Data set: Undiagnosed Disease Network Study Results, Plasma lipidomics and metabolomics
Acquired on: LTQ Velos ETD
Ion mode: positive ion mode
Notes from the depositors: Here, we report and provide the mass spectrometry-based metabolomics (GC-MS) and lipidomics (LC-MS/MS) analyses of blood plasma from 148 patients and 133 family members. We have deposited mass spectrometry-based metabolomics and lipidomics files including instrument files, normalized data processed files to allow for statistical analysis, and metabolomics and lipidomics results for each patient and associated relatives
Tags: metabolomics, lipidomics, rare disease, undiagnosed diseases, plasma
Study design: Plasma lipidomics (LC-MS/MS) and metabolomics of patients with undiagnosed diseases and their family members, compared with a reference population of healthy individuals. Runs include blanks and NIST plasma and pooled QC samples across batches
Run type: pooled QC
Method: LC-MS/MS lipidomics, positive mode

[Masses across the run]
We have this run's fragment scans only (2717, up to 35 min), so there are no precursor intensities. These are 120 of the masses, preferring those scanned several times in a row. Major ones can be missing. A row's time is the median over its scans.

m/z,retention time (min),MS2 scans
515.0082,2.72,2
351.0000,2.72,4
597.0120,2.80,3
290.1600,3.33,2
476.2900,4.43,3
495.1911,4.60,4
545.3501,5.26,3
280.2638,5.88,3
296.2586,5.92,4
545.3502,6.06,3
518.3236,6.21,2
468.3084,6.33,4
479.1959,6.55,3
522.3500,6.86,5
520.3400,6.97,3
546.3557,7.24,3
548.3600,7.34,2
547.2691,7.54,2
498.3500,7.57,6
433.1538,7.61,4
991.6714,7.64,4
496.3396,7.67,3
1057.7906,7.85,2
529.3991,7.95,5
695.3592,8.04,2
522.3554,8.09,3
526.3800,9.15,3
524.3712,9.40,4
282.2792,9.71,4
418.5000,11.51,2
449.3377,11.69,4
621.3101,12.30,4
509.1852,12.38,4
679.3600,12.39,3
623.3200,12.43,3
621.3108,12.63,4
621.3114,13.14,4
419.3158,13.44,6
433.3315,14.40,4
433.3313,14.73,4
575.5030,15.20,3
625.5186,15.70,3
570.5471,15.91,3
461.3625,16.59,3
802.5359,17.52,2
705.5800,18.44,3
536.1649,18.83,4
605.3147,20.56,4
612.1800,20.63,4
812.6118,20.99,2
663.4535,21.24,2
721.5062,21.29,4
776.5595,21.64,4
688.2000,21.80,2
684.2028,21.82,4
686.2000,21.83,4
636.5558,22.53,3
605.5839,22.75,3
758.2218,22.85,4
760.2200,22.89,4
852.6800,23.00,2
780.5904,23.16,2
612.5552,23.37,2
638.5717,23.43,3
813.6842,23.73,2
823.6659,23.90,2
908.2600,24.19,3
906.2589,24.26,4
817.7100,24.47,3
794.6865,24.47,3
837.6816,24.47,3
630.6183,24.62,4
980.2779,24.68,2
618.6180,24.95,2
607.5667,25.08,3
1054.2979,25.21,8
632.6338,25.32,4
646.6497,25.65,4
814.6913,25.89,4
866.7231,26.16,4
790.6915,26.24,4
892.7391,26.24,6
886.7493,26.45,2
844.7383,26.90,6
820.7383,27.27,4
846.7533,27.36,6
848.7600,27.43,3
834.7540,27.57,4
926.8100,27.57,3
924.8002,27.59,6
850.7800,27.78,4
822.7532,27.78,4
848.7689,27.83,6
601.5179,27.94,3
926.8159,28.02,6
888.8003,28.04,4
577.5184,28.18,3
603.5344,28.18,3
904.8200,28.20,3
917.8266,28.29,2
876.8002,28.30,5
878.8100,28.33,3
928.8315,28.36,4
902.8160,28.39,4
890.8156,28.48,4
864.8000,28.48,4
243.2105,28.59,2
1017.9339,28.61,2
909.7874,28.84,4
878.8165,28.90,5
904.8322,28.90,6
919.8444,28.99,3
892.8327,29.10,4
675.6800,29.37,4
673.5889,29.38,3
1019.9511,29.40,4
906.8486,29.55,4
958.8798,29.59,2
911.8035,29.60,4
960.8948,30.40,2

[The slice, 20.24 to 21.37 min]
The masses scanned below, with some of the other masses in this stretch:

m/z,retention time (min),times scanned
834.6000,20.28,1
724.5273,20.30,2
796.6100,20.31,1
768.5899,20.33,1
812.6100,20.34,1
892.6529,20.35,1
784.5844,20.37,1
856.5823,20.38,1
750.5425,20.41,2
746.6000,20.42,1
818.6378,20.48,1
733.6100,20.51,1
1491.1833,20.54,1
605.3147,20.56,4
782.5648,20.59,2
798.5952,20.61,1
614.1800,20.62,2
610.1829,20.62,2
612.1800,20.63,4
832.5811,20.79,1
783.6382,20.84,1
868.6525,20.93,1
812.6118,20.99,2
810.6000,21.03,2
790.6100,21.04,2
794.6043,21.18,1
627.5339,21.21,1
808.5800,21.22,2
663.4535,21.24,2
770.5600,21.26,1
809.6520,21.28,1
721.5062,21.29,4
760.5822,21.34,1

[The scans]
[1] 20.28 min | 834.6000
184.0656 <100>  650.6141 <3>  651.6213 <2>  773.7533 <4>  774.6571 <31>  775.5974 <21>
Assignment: Ion formula probably C48H85NO8P+. Confidence 0.90.
Annotated peaks: 775.5974 C47H84O6P+

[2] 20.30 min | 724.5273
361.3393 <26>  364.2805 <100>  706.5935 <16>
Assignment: Ion formula probably C41H75NO7P+. This scan alone may not settle the call.

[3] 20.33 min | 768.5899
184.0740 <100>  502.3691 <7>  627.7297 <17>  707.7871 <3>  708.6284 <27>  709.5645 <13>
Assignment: [M+H]+ of PC O-36:4, C44H82NO7P (rule-based lipid annotation). Only the total of carbons and double bonds is known.
Annotated peaks: 184.0740 C5H15NO4P+

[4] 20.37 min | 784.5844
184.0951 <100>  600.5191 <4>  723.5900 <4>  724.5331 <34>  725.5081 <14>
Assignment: Ion formula probably C44H83NO8P+. This scan alone may not settle the call.

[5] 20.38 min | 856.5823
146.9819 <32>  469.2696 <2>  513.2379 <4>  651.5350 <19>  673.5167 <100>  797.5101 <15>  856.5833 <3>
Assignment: Tentatively the lipid PC 40:6 (C48H84NO8P, [M+Na]+). Confidence 0.61.
Annotated peaks: 856.5833 C48H84NNaO8P+ (precursor); 797.5101 C45H75NaO8P+; 513.2379 C27H39NaO6P+; 146.9819 C2H5NaO4P+

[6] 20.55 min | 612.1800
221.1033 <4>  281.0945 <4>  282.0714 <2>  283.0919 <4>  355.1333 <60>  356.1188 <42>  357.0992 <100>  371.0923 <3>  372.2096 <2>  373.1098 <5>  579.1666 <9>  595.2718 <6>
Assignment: Reads as siloxane background ion. This scan alone may not settle the call. Confidence 0.93.

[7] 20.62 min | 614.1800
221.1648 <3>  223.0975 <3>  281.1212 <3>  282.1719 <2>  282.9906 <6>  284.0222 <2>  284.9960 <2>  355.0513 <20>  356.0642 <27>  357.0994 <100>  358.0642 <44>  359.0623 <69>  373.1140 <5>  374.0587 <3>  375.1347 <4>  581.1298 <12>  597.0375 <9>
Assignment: Tentative formulas, best first: C29H32N3O10S+ 0.13.

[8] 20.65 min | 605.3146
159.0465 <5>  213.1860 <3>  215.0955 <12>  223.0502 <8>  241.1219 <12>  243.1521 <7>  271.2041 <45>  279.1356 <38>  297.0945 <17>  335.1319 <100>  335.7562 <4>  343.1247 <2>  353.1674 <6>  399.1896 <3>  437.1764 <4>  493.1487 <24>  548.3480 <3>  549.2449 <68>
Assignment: The ion is C33H51O6P2+. This scan alone may not settle the call.

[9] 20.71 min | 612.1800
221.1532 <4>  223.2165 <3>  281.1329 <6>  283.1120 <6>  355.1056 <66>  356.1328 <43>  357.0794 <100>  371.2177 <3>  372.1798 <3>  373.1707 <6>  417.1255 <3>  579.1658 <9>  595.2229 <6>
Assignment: Reads as siloxane background ion. This scan alone may not settle the call. Confidence 0.92.

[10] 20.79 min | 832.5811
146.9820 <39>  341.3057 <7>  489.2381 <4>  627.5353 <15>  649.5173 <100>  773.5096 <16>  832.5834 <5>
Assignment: Tentatively the lipid PC 38:4 (C46H84NO8P, [M+Na]+). Confidence 0.50.
Annotated peaks: 832.5834 C46H84NNaO8P+ (precursor); 773.5096 C43H75NaO8P+; 627.5353 C41H71O4+; 489.2381 C25H39NaO6P+; 341.3057 C21H41O3+; 146.9820 C2H5NaO4P+

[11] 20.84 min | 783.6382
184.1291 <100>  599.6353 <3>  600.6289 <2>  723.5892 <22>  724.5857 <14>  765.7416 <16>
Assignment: The ion is C45H88N2O6P+. This scan alone may not settle the call. Some main peaks are unassigned, so the spectrum may be mixed.

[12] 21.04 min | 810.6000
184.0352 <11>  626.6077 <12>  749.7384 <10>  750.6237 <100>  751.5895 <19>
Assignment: The ion is C46H85NO8P+. This scan alone may not settle the call.

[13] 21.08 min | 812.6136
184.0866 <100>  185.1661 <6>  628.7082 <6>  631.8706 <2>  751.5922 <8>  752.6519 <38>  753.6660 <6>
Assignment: Ion formula probably C46H87NO8P+. Confidence 0.88. Class: Glycerophospholipids. This scan alone may not settle the call.

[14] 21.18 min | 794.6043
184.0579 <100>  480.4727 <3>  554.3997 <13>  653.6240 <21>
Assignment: Ion formula probably C46H85NO7P+.

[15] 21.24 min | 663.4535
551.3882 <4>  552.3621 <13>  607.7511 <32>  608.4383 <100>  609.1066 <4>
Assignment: The ion is C42H64O4P+. This scan alone may not settle the call.

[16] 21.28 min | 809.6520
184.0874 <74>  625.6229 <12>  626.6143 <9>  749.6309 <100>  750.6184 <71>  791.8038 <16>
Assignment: Likely the lipid SM 42:4;O2 (C47H89N2O6P, [M+H]+). This scan alone may not settle the call. Confidence 0.79.
Annotated peaks: 750.6184 C45H85NO5P+; 749.6309 C45H86N2O4P+; 625.6229 C39H81N2O3+; 184.0874 C13H12O+•

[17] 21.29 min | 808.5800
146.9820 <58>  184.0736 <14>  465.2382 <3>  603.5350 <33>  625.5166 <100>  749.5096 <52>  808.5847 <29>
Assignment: Ion formula probably C44H84NNaO8P+. Confidence 0.64. Class: Glycerophospholipids.
Annotated peaks: 808.5847 C44H84NNaO8P+ (precursor); 749.5096 C41H75NaO8P+; 603.5350 C39H71O4+; 146.9820 C2H5NaO4P+

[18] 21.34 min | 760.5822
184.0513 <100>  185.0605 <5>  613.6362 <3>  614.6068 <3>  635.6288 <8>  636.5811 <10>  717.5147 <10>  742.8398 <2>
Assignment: Ion formula probably C42H83NO8P+. This scan alone may not settle the call. Confidence 0.80.
Annotated peaks: 185.0605 C12H9O2+

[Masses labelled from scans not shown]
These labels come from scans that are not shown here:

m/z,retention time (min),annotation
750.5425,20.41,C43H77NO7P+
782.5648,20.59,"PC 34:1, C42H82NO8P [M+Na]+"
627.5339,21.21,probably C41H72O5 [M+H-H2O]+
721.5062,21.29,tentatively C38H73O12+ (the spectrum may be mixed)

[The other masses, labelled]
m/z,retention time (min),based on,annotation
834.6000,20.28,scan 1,tentatively C48H85NO8P+
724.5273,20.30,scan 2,tentatively C41H75NO7P+
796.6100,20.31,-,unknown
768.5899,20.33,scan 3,"PC O-36:4, C44H82NO7P [M+H]+"
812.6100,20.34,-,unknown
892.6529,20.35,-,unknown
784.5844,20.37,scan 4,tentatively C44H83NO8P+
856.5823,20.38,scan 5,"tentatively PC 40:6, C48H84NO8P [M+Na]+"
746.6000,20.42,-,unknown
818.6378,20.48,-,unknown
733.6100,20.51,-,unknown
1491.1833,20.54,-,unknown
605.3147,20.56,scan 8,probably C33H51O6P2+
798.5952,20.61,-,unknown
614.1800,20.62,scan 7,unknown
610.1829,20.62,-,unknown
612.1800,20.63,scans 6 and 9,probably a siloxane background ion
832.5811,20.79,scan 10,"tentatively PC 38:4, C46H84NO8P [M+Na]+"
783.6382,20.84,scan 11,probably C45H88N2O6P+ (the spectrum may be mixed)
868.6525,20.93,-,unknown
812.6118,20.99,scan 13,tentatively C46H87NO8P+
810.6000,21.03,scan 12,probably C46H85NO8P+
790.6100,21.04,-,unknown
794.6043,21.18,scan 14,tentatively C46H85NO7P+
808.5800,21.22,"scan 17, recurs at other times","tentatively C44H84NNaO8P+ (perhaps background, or a peak's tail)"
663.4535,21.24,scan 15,probably C42H64O4P+
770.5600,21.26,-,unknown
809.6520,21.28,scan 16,"likely SM 42:4;O2, C47H89N2O6P [M+H]+"
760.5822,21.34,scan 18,tentatively C42H83NO8P+